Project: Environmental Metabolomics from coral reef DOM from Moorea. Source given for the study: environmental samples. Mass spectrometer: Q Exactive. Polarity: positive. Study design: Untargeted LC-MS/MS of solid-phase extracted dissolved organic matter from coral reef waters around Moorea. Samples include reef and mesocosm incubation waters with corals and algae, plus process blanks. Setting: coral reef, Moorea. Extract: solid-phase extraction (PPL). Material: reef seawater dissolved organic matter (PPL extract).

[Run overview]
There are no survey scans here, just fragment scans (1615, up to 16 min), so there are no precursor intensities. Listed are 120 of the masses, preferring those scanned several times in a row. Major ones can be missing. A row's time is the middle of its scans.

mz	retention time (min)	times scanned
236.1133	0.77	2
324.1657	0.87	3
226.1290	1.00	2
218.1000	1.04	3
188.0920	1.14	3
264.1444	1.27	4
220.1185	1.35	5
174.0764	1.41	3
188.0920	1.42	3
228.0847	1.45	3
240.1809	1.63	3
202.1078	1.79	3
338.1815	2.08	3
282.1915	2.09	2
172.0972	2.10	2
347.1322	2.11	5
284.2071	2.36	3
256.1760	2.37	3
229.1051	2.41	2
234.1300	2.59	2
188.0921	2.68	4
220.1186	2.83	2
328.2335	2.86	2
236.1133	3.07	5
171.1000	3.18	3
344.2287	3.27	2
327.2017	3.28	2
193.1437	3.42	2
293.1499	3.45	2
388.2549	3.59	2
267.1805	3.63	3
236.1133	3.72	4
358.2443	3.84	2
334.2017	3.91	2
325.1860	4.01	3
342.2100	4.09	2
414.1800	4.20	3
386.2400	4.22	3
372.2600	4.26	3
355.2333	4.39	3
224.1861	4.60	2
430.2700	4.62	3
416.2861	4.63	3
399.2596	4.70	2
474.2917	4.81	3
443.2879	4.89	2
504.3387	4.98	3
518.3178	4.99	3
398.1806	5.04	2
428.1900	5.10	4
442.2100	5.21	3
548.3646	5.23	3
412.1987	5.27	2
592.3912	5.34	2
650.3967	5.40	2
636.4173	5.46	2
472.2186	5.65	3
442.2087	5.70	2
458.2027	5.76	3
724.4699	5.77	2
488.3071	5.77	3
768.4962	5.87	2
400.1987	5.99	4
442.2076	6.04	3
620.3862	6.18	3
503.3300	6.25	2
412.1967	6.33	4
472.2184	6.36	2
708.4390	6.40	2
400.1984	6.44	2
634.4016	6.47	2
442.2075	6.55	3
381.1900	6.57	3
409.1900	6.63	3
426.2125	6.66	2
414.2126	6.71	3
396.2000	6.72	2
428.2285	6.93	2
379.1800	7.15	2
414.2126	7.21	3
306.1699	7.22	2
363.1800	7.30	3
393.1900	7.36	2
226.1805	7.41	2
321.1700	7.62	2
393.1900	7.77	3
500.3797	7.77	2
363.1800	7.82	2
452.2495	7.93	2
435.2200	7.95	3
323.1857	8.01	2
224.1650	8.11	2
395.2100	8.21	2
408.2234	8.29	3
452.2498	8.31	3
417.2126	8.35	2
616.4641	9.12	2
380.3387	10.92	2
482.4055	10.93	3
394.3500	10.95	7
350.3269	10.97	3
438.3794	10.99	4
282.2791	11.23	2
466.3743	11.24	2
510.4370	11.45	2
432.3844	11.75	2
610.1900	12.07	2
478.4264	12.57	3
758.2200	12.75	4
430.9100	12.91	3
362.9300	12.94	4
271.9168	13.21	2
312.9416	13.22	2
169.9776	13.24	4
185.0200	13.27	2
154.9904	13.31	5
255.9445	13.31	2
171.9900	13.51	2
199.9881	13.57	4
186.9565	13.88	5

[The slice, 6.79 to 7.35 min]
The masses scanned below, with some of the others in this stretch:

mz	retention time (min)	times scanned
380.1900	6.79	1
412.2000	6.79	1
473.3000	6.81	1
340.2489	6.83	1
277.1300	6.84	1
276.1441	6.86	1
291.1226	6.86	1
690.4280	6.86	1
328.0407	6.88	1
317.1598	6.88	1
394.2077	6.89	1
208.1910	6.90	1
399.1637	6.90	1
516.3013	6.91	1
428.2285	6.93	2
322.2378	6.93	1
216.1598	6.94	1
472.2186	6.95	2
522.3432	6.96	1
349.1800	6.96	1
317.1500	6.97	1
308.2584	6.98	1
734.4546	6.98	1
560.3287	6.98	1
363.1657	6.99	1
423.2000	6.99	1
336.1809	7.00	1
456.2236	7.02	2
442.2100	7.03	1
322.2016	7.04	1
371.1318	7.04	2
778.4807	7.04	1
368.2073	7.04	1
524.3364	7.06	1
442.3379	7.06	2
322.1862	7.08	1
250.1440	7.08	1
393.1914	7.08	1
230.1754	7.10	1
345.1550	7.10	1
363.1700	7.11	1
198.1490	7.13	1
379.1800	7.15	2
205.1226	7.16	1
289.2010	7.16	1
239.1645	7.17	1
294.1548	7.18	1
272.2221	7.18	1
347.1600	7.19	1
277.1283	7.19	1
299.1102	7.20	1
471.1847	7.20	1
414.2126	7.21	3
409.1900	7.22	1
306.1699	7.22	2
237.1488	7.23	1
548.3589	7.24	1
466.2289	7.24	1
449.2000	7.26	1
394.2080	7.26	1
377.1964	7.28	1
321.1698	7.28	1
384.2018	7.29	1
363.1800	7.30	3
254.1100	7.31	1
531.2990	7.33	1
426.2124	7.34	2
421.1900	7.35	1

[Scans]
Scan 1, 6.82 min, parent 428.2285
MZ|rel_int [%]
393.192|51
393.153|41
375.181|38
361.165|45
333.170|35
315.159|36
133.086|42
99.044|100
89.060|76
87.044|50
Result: Likely formula C21H30O8 ([M+NH4]+, ion C21H34NO8+). Estimated probability 0.98.
Fragment ions:
  m/z 87.044 C4H7O2+
  m/z 89.060 C4H9O2+
  m/z 99.044 C5H7O2+
  m/z 133.086 C6H13O3+
  m/z 315.159 C19H23O4+
  m/z 333.170 C19H25O5+
  m/z 361.165 C20H25O6+
  m/z 375.181 C21H27O6+ (loss of 2 H2O + NH3)
  m/z 393.192 C21H29O7+ (loss of H2O + NH3)

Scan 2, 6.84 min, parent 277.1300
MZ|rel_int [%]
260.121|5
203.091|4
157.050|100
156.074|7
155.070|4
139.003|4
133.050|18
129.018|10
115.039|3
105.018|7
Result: Triethyl citrate, CCOC(=O)CC(O)(CC(=O)OCC)C(=O)OCC; C12H20O7, [M+H]+. No standard was run. Estimated probability 0.93. Likely class: Carboxylic acids and derivatives.
Structure candidates for C12H20O7 [M+H]+, most likely first:
  93% Triethyl citrate, CCOC(=O)CC(O)(CC(=O)OCC)C(=O)OCC
  7% other
Fragment ions:
  m/z 105.018 C3H5O4+ (loss of C9H16O3)
  m/z 129.018 C5H5O4+ (loss of C7H16O3)
  m/z 133.050 C5H9O4+ (loss of C7H12O3)
  m/z 157.050 C7H9O4+ (loss of C5H12O3)

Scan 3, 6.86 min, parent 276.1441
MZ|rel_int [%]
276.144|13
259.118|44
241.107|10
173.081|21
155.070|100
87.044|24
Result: The ion is C12H22NO6+. Estimated probability 1.00.
Fragment ions:
  m/z 87.044 C4H7O2+ (loss of C8H15NO4)
  m/z 155.070 C8H11O3+ (loss of C4H11NO3)
  m/z 173.081 C8H13O4+ (loss of C4H9NO2)
  m/z 241.107 C12H17O5+ (loss of H2O + NH3)
  m/z 259.118 C12H19O6+ (loss of NH3)
  m/z 276.144 C12H22NO6+ precursor

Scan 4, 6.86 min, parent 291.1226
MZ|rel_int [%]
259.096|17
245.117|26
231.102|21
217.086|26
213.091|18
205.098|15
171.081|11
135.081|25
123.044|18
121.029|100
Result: Likely formula C16H18O5 ([M+H]+, ion C16H19O5+). Estimated probability 0.86.
Fragment ions:
  m/z 121.029 C7H5O2+ (loss of C9H14O3)
  m/z 123.044 C7H7O2+ (loss of C9H12O3)
  m/z 135.081 C9H11O+ (loss of C7H8O4)
  m/z 171.081 C12H11O+ (loss of C4H8O4)
  m/z 213.091 C14H13O2+ (loss of C2H6O3)
  m/z 217.086 C13H13O3+ (loss of C3H6O2)
  m/z 231.102 C14H15O3+ (loss of C2H4O2)
  m/z 245.117 C15H17O3+ (loss of CH2O2)
  m/z 259.096 C15H15O4+ (loss of CH4O)

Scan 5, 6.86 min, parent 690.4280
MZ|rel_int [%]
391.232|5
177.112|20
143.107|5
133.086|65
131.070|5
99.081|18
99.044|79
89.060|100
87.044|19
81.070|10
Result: Likely formula C31H60O15 ([M+NH4]+, ion C31H64NO15+). Estimated probability 0.98. Likely class: Organooxygen compounds.
Structure candidates for C31H60O15 [M+NH4]+, most likely first:
  19% C#CCOCCOCCOCCOCCOCCOCCOCCOCCOCCOCCOCCOCCOCCOCCO
  6% C=CC(=O)OCCOCCOCCOCCOCCOCCOCCOCCOCCOCCOCCOCCOCCOCC
  75% other
Fragment ions:
  m/z 81.070 C6H9+
  m/z 87.044 C4H7O2+
  m/z 89.060 C4H9O2+
  m/z 99.044 C5H7O2+
  m/z 99.081 C6H11O+
  m/z 131.070 C6H11O3+
  m/z 133.086 C6H13O3+
  m/z 143.107 C8H15O2+
  m/z 177.112 C8H17O4+

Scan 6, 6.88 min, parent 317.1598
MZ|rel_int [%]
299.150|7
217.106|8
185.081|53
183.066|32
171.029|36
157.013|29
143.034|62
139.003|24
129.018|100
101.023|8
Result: The ion is C15H25O7+. Estimated probability 0.97. Likely class: Carboxylic acids and derivatives.
Fragment ions:
  m/z 101.023 C4H5O3+
  m/z 129.018 C5H5O4+ (loss of C10H20O3)
  m/z 143.034 C6H7O4+ (loss of C9H18O3)
  m/z 157.013 C6H5O5+ (loss of C9H20O2)
  m/z 171.029 C7H7O5+ (loss of C8H18O2)
  m/z 183.066 C9H11O4+ (loss of C6H14O3)
  m/z 185.081 C9H13O4+ (loss of C6H12O3)
  m/z 217.106 C10H17O5+ (loss of C5H8O2)
  m/z 299.150 C15H23O6+ (loss of H2O)

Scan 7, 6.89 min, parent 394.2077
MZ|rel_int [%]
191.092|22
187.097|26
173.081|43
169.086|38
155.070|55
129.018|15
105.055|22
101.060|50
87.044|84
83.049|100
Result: Likely formula C17H28O9 ([M+NH4]+, ion C17H32NO9+). Estimated probability 0.98. Likely class: Carboxylic acids and derivatives.
Structure candidates for C17H28O9 [M+NH4]+, most likely first:
  9% CCC(O)CC(=O)OC(C)CC(=O)OC(C)CC(=O)OC(C)CC(=O)O (in silico)
  3% COC(=O)CC(C)OC(=O)CC(C)OC(=O)CC(C)OC(=O)CC(C)O (in silico)
  88% other
Fragment ions:
  m/z 83.049 C5H7O+
  m/z 87.044 C4H7O2+
  m/z 101.060 C5H9O2+
  m/z 105.055 C4H9O3+
  m/z 129.018 C5H5O4+
  m/z 155.070 C8H11O3+
  m/z 169.086 C9H13O3+
  m/z 173.081 C8H13O4+
  m/z 187.097 C9H15O4+
  m/z 191.092 C8H15O5+

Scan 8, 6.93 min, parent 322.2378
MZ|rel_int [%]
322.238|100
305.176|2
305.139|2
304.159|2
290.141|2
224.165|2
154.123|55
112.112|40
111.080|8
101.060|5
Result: The ion is C19H32NO3+. Estimated probability 0.97.
Fragment ions:
  m/z 101.060 C5H9O2+
  m/z 111.080 C7H11O+
  m/z 112.112 C7H14N+
  m/z 154.123 C9H16NO+ (loss of C10H16O2)
  m/z 322.238 C19H32NO3+ precursor

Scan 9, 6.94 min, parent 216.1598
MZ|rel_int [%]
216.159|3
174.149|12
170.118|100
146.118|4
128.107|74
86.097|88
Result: Ethyl 3-(N-butylacetamido)propionate, CCCCN(CCC(=O)OCC)C(C)=O; C11H21NO3, [M+H]+. No standard was run. Estimated probability 0.96. Likely class: Carboxylic acids and derivatives.
Structure candidates for C11H21NO3 [M+H]+, most likely first:
  96% Ethyl 3-(N-butylacetamido)propionate, CCCCN(CCC(=O)OCC)C(C)=O
  4% other
Fragment ions:
  m/z 86.097 C5H12N+ (loss of C6H10O3)
  m/z 128.107 C7H14NO+ (piece *CN(CCCC)C(C)=O)
  m/z 170.118 C9H16NO2+ (loss of C2H6O)
  m/z 174.149 C9H20NO2+ (loss of C2H2O)
  m/z 216.159 C11H22NO3+ precursor

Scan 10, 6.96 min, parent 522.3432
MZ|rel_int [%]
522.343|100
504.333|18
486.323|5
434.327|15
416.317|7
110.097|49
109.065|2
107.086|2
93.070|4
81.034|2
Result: The ion is C29H48NO7+. Estimated probability 0.99.
Fragment ions:
  m/z 93.070 C7H9+
  m/z 107.086 C8H11+
  m/z 109.065 C7H9O+
  m/z 110.097 C7H12N+
  m/z 416.317 C26H42NO3+ (loss of C3H6O4)
  m/z 434.327 C26H44NO4+ (loss of C3H4O3)
  m/z 486.323 C29H44NO5+ (loss of 2 H2O)
  m/z 504.333 C29H46NO6+ (loss of H2O)
  m/z 522.343 C29H48NO7+ precursor

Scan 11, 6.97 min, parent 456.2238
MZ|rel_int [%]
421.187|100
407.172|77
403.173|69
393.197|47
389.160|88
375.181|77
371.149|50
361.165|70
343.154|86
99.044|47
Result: Likely formula C22H30O9 ([M+NH4]+, ion C22H34NO9+). Estimated probability 0.95.
Fragment ions:
  m/z 99.044 C5H7O2+
  m/z 343.154 C20H23O5+
  m/z 361.165 C20H25O6+
  m/z 371.149 C21H23O6+
  m/z 375.181 C21H27O6+
  m/z 389.160 C21H25O7+
  m/z 421.187 C22H29O8+ (loss of H2O + NH3)

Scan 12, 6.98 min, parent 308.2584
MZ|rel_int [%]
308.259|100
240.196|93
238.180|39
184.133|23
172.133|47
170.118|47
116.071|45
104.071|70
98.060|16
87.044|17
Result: The ion is C19H34NO2+. Estimated probability 1.00.
Fragment ions:
  m/z 87.044 C4H7O2+
  m/z 98.060 C5H8NO+
  m/z 104.071 C4H10NO2+
  m/z 116.071 C5H10NO2+ (loss of C14H24)
  m/z 170.118 C9H16NO2+ (loss of C10H18)
  m/z 172.133 C9H18NO2+ (loss of C10H16)
  m/z 184.133 C10H18NO2+ (loss of C9H16)
  m/z 238.180 C14H24NO2+ (loss of C5H10)
  m/z 240.196 C14H26NO2+ (loss of C5H8)
  m/z 308.259 C19H34NO2+ precursor

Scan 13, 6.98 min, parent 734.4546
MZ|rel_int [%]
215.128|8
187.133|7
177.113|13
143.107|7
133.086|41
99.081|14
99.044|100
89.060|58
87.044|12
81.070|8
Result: Likely formula C33H64O16 ([M+NH4]+, ion C33H68NO16+). Estimated probability 0.97.
Fragment ions:
  m/z 81.070 C6H9+
  m/z 87.044 C4H7O2+
  m/z 89.060 C4H9O2+
  m/z 99.044 C5H7O2+
  m/z 99.081 C6H11O+
  m/z 133.086 C6H13O3+
  m/z 143.107 C8H15O2+
  m/z 177.113 C8H17O4+
  m/z 187.133 C10H19O3+
  m/z 215.128 C11H19O4+

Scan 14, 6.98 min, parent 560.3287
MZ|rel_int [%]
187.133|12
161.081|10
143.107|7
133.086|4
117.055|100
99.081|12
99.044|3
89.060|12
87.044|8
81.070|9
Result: Likely formula C24H46O13 ([M+NH4]+, ion C24H50NO13+). Estimated probability 0.95. Likely class: Carboxylic acids and derivatives.
Fragment ions:
  m/z 81.070 C6H9+
  m/z 87.044 C4H7O2+
  m/z 89.060 C4H9O2+
  m/z 99.081 C6H11O+
  m/z 117.055 C5H9O3+
  m/z 133.086 C6H13O3+
  m/z 143.107 C8H15O2+
  m/z 161.081 C7H13O4+
  m/z 187.133 C10H19O3+

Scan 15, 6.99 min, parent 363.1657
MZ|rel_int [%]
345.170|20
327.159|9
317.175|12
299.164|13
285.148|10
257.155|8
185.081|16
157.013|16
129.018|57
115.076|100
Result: Likely formula C16H26O9 ([M+H]+, ion C16H27O9+). Estimated probability 0.95. Likely class: Carboxylic acids and derivatives.
Fragment ions:
  m/z 115.076 C6H11O2+
  m/z 129.018 C5H5O4+
  m/z 157.013 C6H5O5+
  m/z 185.081 C9H13O4+ (loss of C7H14O5)

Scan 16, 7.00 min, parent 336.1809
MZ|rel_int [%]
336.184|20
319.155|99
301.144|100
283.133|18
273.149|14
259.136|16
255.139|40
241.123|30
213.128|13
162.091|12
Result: Likely formula C18H22O5 ([M+NH4]+, ion C18H26NO5+). Estimated probability 0.97.
Fragment ions:
  m/z 162.091 C10H12NO+ (loss of C8H14O4)
  m/z 213.128 C15H17O+ (loss of C3H9NO4)
  m/z 241.123 C16H17O2+
  m/z 255.139 C17H19O2+
  m/z 273.149 C17H21O3+ (loss of CH5NO2)
  m/z 283.133 C18H19O3+ (loss of 2 H2O + NH3)
  m/z 301.144 C18H21O4+ (loss of H2O + NH3)
  m/z 319.155 C18H23O5+ (loss of NH3)
  m/z 336.184 C18H26NO5+ precursor

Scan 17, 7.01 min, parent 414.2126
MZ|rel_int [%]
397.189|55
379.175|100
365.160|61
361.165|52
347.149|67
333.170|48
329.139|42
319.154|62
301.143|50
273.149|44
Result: Likely formula C20H28O8 ([M+NH4]+, ion C20H32NO8+). Estimated probability 0.95.
Fragment ions:
  m/z 273.149 C17H21O3+
  m/z 301.143 C18H21O4+
  m/z 319.154 C18H23O5+
  m/z 329.139 C19H21O5+
  m/z 333.170 C19H25O5+
  m/z 347.149 C19H23O6+
  m/z 361.165 C20H25O6+ (loss of 2 H2O + NH3)
  m/z 365.160 C19H25O7+
  m/z 379.175 C20H27O7+ (loss of H2O + NH3)

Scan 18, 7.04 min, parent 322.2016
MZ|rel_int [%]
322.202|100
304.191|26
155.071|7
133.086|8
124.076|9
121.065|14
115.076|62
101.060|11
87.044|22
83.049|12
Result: The ion is C18H28NO4+. Estimated probability 1.00.
Fragment ions:
  m/z 83.049 C5H7O+
  m/z 87.044 C4H7O2+
  m/z 101.060 C5H9O2+
  m/z 115.076 C6H11O2+
  m/z 121.065 C8H9O+
  m/z 124.076 C7H10NO+ (loss of C11H18O3)
  m/z 155.071 C8H11O3+ (loss of C10H17NO)
  m/z 304.191 C18H26NO3+ (loss of H2O)
  m/z 322.202 C18H28NO4+ precursor

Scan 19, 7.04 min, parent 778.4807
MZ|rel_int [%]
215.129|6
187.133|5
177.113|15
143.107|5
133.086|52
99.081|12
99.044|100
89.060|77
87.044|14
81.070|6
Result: Likely formula C35H68O17 ([M+NH4]+, ion C35H72NO17+). Estimated probability 0.99.
Structure candidates for C35H68O17 [M+NH4]+, most likely first:
  16% C#CCOCCOCCOCCOCCOCCOCCOCCOCCOCCOCCOCCOCCOCCOCCOCCOCCO
  84% other
Fragment ions:
  m/z 81.070 C6H9+
  m/z 87.044 C4H7O2+
  m/z 89.060 C4H9O2+
  m/z 99.044 C5H7O2+
  m/z 99.081 C6H11O+
  m/z 133.086 C6H13O3+
  m/z 143.107 C8H15O2+
  m/z 177.113 C8H17O4+
  m/z 187.133 C10H19O3+
  m/z 215.129 C11H19O4+

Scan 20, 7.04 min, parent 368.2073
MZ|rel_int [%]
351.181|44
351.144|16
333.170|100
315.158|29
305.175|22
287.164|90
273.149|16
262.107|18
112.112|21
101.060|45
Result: The ion is C19H30NO6+. Estimated probability 1.00.
Fragment ions:
  m/z 101.060 C5H9O2+
  m/z 273.149 C17H21O3+
  m/z 287.164 C18H23O3+
  m/z 305.175 C18H25O4+ (loss of CH5NO2)
  m/z 315.158 C19H23O4+ (loss of 2 H2O + NH3)
  m/z 333.170 C19H25O5+ (loss of H2O + NH3)
  m/z 351.181 C19H27O6+ (loss of NH3)

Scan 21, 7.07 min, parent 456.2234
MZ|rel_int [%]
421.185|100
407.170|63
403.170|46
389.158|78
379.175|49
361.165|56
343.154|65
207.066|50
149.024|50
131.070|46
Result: Likely formula C22H30O9 ([M+NH4]+, ion C22H34NO9+). Estimated probability 0.94.
Fragment ions:
  m/z 131.070 C6H11O3+
  m/z 149.024 C8H5O3+
  m/z 207.066 C11H11O4+
  m/z 343.154 C20H23O5+
  m/z 361.165 C20H25O6+
  m/z 379.175 C20H27O7+ (loss of C2H7NO2)
  m/z 407.170 C21H27O8+
  m/z 421.185 C22H29O8+ (loss of H2O + NH3)

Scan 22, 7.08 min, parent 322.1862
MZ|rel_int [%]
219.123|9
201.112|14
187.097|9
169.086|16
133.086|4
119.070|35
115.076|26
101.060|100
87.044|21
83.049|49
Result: Likely formula C14H24O7 ([M+NH4]+, ion C14H28NO7+). Estimated probability 0.96.
Fragment ions:
  m/z 83.049 C5H7O+
  m/z 87.044 C4H7O2+
  m/z 101.060 C5H9O2+
  m/z 115.076 C6H11O2+
  m/z 119.070 C5H11O3+
  m/z 133.086 C6H13O3+ (loss of C8H15NO4)
  m/z 169.086 C9H13O3+
  m/z 187.097 C9H15O4+ (loss of C5H13NO3)
  m/z 201.112 C10H17O4+ (loss of C4H11NO3)
  m/z 219.123 C10H19O5+ (loss of C4H9NO2)

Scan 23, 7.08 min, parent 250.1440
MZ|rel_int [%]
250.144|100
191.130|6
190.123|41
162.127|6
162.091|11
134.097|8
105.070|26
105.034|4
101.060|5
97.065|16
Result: The ion is C14H20NO3+. Estimated probability 1.00.
Fragment ions:
  m/z 97.065 C6H9O+ (loss of C8H11NO2)
  m/z 101.060 C5H9O2+ (loss of C9H11NO)
  m/z 105.034 C7H5O+ (loss of C7H15NO2)
  m/z 105.070 C8H9+ (loss of C6H11NO3)
  m/z 134.097 C9H12N+ (loss of C5H8O3)
  m/z 162.091 C10H12NO+ (loss of C4H8O2)
  m/z 162.127 C11H16N+ (loss of C3H4O3)
  m/z 190.123 C12H16NO+ (loss of C2H4O2)
  m/z 191.130 C12H17NO+•
  m/z 250.144 C14H20NO3+ precursor

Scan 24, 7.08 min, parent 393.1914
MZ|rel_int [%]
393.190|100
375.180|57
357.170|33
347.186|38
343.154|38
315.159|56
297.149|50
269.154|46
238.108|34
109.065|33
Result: The ion is C21H29O7+. Estimated probability 1.00.
Fragment ions:
  m/z 109.065 C7H9O+
  m/z 269.154 C18H21O2+ (loss of C3H8O5)
  m/z 297.149 C19H21O3+
  m/z 315.159 C19H23O4+ (loss of C2H6O3)
  m/z 343.154 C20H23O5+
  m/z 347.186 C20H27O5+ (loss of CH2O2)
  m/z 357.170 C21H25O5+ (loss of 2 H2O)
  m/z 375.180 C21H27O6+ (loss of H2O)
  m/z 393.190 C21H29O7+ precursor

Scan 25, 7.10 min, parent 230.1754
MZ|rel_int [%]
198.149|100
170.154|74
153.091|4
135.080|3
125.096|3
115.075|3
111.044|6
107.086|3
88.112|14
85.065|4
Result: Likely formula C12H23NO3 ([M+H]+, ion C12H24NO3+). Estimated probability 1.00. Likely class: Fatty Acyls.
Fragment ions:
  m/z 88.112 C5H14N+ (loss of C7H10O3)
  m/z 111.044 C6H7O2+
  m/z 170.154 C10H20NO+ (loss of C2H4O2)
  m/z 198.149 C11H20NO2+ (loss of CH4O)

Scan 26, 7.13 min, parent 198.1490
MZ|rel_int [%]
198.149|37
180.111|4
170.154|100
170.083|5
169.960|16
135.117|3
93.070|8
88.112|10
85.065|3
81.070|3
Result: The ion is C11H20NO2+. May be an in-source fragment. Estimated probability 0.99.
Fragment ions:
  m/z 88.112 C5H14N+ (loss of C6H6O2)
  m/z 93.070 C7H9+ (loss of C4H11NO2)
  m/z 170.154 C10H20NO+ (loss of CO)
  m/z 198.149 C11H20NO2+ precursor

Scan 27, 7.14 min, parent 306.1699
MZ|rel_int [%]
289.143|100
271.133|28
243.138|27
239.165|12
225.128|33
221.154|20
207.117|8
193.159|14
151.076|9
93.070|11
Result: Likely formula C17H20O4 ([M+NH4]+, ion C17H24NO4+). Estimated probability 0.97.
Fragment ions:
  m/z 93.070 C7H9+
  m/z 151.076 C9H11O2+ (loss of C8H13NO2)
  m/z 193.159 C13H21O+ (loss of C4H3NO3)
  m/z 207.117 C16H15+
  m/z 221.154 C14H21O2+ (loss of C3H3NO2)
  m/z 225.128 C16H17O+
  m/z 239.165 C14H23O3+ (loss of C3HNO)
  m/z 243.138 C16H19O2+ (loss of CH5NO2)
  m/z 271.133 C17H19O3+ (loss of H2O + NH3)
  m/z 289.143 C17H21O4+ (loss of NH3)

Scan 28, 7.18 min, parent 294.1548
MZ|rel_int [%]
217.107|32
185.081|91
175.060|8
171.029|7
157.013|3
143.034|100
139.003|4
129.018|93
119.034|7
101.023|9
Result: [M+NH4]+ of C12H20O7; best candidate, uncertain: CCCCOC(=O)CC(O)(CC(=O)OC)C(=O)OC. Estimated probability 0.64. Likely class: Carboxylic acids and derivatives.
Structure candidates for C12H20O7 [M+NH4]+, most likely first:
  64% CCCCOC(=O)CC(O)(CC(=O)OC)C(=O)OC
  36% other
Fragment ions:
  m/z 101.023 C4H5O3+ (loss of C8H19NO4)
  m/z 119.034 C4H7O4+ (loss of C8H17NO3)
  m/z 129.018 C5H5O4+
  m/z 143.034 C6H7O4+
  m/z 175.060 C7H11O5+ (loss of C5H13NO2)
  m/z 185.081 C9H13O4+
  m/z 217.107 C10H17O5+ (loss of C2H7NO2)

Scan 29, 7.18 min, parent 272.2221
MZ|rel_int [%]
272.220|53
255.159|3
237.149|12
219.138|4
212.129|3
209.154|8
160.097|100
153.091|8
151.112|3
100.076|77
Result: Tentative formulas, best first: C15H30NO3+, score 0.78. If right, neutral C15H29NO3, [M+H]+. Under C15H30NO3+: assigned product ions: 209.154 C13H21O2+, 160.097 C7H14NO3+, 100.076 C5H10NO+. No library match.

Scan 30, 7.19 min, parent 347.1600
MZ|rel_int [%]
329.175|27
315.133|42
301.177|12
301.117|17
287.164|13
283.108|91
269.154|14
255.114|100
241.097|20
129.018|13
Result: Likely formula C18H22N2O5 ([M+H]+, ion C18H23N2O5+). Estimated probability 0.88.
Fragment ions:
  m/z 129.018 C5H5O4+
  m/z 241.097 C14H13N2O2+ (loss of C4H10O3)
  m/z 255.114 C15H15N2O2+ (loss of C3H8O3)
  m/z 283.108 C16H15N2O3+

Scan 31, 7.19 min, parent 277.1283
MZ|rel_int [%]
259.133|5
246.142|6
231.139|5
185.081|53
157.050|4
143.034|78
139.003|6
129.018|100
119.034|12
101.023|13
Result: Comes out with scan 28, and together they fit one molecule, C12H20O7, as [M+NH4]+ there and [M+H]+ here. Tentatively CCCCOC(=O)CC(O)(CC(=O)OC)C(=O)OC or a related isomer (C12H20O7, [M+H]+). Estimated probability 0.52. Likely class: Carboxylic acids and derivatives.
Structure candidates for C12H20O7 [M+H]+, most likely first:
  27% CCCCOC(=O)CC(O)(CC(=O)OC)C(=O)OC
  73% other
Fragment ions:
  m/z 101.023 C4H5O3+ (loss of C8H16O4)
  m/z 119.034 C4H7O4+ (loss of C8H14O3)
  m/z 129.018 C5H5O4+ (loss of C7H16O3)
  m/z 143.034 C6H7O4+ (loss of C6H14O3)
  m/z 157.050 C7H9O4+ (loss of C5H12O3)
  m/z 185.081 C9H13O4+ (loss of C3H8O3)

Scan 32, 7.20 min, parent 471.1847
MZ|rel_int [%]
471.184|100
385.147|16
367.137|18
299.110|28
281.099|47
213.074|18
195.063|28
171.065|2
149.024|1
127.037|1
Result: [M+Na]+ of C20H32O11, probably CC(O)CC(=O)OC(C)CC(=O)OC(C)CC(=O)OC(C)CC(=O)OC(C)CC(=O)O. Estimated probability 0.78. Likely class: Carboxylic acids and derivatives.
Structure candidates for C20H32O11 [M+Na]+, most likely first:
  78% CC(O)CC(=O)OC(C)CC(=O)OC(C)CC(=O)OC(C)CC(=O)OC(C)CC(=O)O
  22% other
Fragment ions:
  m/z 171.065 C8H11O4+
  m/z 195.063 C8H12NaO4+
  m/z 213.074 C8H14NaO5+
  m/z 281.099 C12H18NaO6+ (loss of C8H14O5)
  m/z 299.110 C12H20NaO7+ (loss of C8H12O4)
  m/z 367.137 C16H24NaO8+ (loss of C4H8O3)
  m/z 385.147 C16H26NaO9+ (loss of C4H6O2)
  m/z 471.184 C20H32NaO11+ precursor

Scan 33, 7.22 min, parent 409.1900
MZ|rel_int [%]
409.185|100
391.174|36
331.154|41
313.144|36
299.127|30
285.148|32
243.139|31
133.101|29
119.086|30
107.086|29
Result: Likely calcium adduct ion: CaC17H36NO5Cl+. Estimated probability 0.63.

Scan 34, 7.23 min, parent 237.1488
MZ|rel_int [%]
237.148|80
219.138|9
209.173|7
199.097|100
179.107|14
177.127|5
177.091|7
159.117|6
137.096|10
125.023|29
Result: Likely formula C14H20O3 ([M+H]+, ion C14H21O3+).

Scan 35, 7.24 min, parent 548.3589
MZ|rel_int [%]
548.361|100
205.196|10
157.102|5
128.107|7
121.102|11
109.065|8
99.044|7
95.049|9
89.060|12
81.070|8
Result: The ion is C31H50NO7+. A better scan would help confirm this. Estimated probability 0.93.
Fragment ions:
  m/z 81.070 C6H9+
  m/z 95.049 C6H7O+
  m/z 99.044 C5H7O2+
  m/z 109.065 C7H9O+
  m/z 121.102 C9H13+
  m/z 157.102 C12H13+
  m/z 205.196 C15H25+
  m/z 548.361 C31H50NO7+ precursor

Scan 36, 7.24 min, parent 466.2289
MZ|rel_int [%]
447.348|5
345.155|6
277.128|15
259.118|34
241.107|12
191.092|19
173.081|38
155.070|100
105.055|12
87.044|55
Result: Elutes with scan 32, and together they fit one molecule, C20H32O11, as [M+Na]+ there and [M+NH4]+ here. [M+NH4]+ of C20H32O11, probably CC(O)CC(=O)OC(C)CC(=O)OC(C)CC(=O)OC(C)CC(=O)OC(C)CC(=O)O. Estimated probability 0.72. Likely class: Carboxylic acids and derivatives.
Structure candidates for C20H32O11 [M+NH4]+, most likely first:
  72% CC(O)CC(=O)OC(C)CC(=O)OC(C)CC(=O)OC(C)CC(=O)OC(C)CC(=O)O
  28% other
Fragment ions:
  m/z 87.044 C4H7O2+
  m/z 105.055 C4H9O3+
  m/z 155.070 C8H11O3+
  m/z 173.081 C8H13O4+
  m/z 191.092 C8H15O5+
  m/z 241.107 C12H17O5+
  m/z 259.118 C12H19O6+
  m/z 277.128 C12H21O7+ (loss of C8H15NO4)
  m/z 345.155 C16H25O8+ (loss of C4H11NO3)

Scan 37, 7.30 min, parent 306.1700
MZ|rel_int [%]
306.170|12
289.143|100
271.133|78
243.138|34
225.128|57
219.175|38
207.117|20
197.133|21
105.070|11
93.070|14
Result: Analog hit: 11a-Hydroxy-4,4,9-trimethyl-9-vinyl-1,2,3,4,9,10,11,11a-octahydrodibenzo[c,e]oxepine-5,7-dione | C=CC1(C)C=C2C(=O)OC(=O)C3=C(CCCC3(C)C)C2(O)CC1 | [M+NH4]+ | delta -28.0313 | -C2H4. Likely C17H20O4, observed as [M+NH4]+. The link is tentative.
Fragment ions:
  m/z 93.070 C7H9+
  m/z 105.070 C8H9+
  m/z 197.133 C15H17+ (loss of C2H7NO4)
  m/z 207.117 C16H15+
  m/z 225.128 C16H17O+
  m/z 243.138 C16H19O2+ (loss of CH5NO2)
  m/z 271.133 C17H19O3+ (loss of H2O + NH3)
  m/z 289.143 C17H21O4+ (loss of NH3)
  m/z 306.170 C17H24NO4+ precursor

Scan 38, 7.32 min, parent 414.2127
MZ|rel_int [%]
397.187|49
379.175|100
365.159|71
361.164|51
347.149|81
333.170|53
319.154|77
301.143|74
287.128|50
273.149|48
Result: Likely formula C20H28O8 ([M+NH4]+, ion C20H32NO8+). Estimated probability 0.97.
Fragment ions:
  m/z 273.149 C17H21O3+
  m/z 287.128 C17H19O4+
  m/z 301.143 C18H21O4+
  m/z 319.154 C18H23O5+
  m/z 333.170 C19H25O5+
  m/z 347.149 C19H23O6+
  m/z 361.164 C20H25O6+ (loss of 2 H2O + NH3)
  m/z 365.159 C19H25O7+
  m/z 379.175 C20H27O7+ (loss of H2O + NH3)
  m/z 397.187 C20H29O8+ (loss of NH3)

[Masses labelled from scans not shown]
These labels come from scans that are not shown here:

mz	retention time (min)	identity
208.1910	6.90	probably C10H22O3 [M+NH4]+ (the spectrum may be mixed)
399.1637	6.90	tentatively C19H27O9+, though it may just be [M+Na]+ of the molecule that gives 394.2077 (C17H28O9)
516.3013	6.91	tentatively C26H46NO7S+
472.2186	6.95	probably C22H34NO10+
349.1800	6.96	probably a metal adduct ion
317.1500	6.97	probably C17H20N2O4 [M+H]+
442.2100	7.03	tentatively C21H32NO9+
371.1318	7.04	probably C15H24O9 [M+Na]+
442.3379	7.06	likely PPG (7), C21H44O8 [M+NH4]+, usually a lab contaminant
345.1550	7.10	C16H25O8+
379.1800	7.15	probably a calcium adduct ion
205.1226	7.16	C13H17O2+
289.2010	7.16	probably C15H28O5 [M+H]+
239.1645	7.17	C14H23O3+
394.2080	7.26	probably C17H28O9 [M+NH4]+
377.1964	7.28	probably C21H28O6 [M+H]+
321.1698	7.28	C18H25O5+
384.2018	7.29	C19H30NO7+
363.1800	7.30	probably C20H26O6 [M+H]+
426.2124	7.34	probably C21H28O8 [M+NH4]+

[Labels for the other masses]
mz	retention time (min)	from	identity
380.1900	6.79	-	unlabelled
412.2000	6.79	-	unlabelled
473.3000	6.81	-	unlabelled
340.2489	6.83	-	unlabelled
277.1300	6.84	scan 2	Triethyl citrate, C12H20O7 [M+H]+, usually a lab contaminant
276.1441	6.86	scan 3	C12H22NO6+
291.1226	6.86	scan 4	probably C16H18O5 [M+H]+
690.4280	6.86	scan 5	probably C31H60O15 [M+NH4]+, in a PEG-type series, so probably a contaminant
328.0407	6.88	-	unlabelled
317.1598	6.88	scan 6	C15H25O7+
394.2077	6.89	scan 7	probably C17H28O9 [M+NH4]+
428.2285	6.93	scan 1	probably C21H30O8 [M+NH4]+
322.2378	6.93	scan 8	C19H32NO3+
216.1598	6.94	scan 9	Ethyl 3-(N-butylacetamido)propionate, C11H21NO3 [M+H]+
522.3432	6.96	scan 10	C29H48NO7+
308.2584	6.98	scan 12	C19H34NO2+
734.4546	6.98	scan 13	probably C33H64O16 [M+NH4]+, in a PEG-type series, so probably a contaminant
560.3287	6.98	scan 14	probably C24H46O13 [M+NH4]+
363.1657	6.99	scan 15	probably C16H26O9 [M+H]+
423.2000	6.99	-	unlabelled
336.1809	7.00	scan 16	probably C18H22O5 [M+NH4]+
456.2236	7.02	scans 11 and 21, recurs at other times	probably C22H30O9 [M+NH4]+ (perhaps background, or a peak's tail)
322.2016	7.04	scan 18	C18H28NO4+
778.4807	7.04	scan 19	probably C35H68O17 [M+NH4]+, in a PEG-type series, so probably a contaminant
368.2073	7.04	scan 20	C19H30NO6+
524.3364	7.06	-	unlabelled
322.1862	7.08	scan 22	probably C14H24O7 [M+NH4]+
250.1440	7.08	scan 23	C14H20NO3+
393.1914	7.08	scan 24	C21H29O7+
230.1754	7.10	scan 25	probably C12H23NO3 [M+H]+
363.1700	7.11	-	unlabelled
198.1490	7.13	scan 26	C11H20NO2+
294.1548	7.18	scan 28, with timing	probably [M+NH4]+ of the molecule that gives 277.1283 (tentatively CCCCOC(=O)CC(O)(CC(=O)OC)C(=O)OC or an isomer), usually a lab contaminant
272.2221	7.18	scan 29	unlabelled
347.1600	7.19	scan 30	probably C18H22N2O5 [M+H]+
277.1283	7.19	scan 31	tentatively CCCCOC(=O)CC(O)(CC(=O)OC)C(=O)OC or an isomer, C12H20O7 [M+H]+, usually a lab contaminant
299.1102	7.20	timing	probably [M+Na]+ of the molecule that gives 277.1283 (tentatively CCCCOC(=O)CC(O)(CC(=O)OC)C(=O)OC or an isomer), usually a lab contaminant
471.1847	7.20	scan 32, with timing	probably [M+Na]+ of the molecule that gives 466.2289 (C20H32O11)
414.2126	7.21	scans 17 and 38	probably C20H28O8 [M+NH4]+
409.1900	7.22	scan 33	probably a calcium adduct ion
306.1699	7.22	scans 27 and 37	probably C17H20O4 [M+NH4]+
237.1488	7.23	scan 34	probably C14H20O3 [M+H]+
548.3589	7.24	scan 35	probably C31H50NO7+
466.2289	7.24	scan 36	likely CC(O)CC(=O)OC(C)CC(=O)OC(C)CC(=O)OC(C)CC(=O)OC(C)CC(=O)O, C20H32O11 [M+NH4]+
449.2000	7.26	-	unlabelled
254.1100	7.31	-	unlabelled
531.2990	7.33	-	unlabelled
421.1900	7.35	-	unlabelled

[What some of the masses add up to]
- At 7.19 min, 3 masses probably come from one molecule, tentatively CCCCOC(=O)CC(O)(CC(=O)OC)C(=O)OC or an isomer (C12H20O7), usually a lab contaminant: 277.1283 [M+H]+, 299.1102 [M+Na]+ and 294.1548 [M+NH4]+.
- At 7.24 min, 2 masses probably come from one molecule, likely CC(O)CC(=O)OC(C)CC(=O)OC(C)CC(=O)OC(C)CC(=O)OC(C)CC(=O)O (C20H32O11): 466.2289 [M+NH4]+ and 471.1847 [M+Na]+.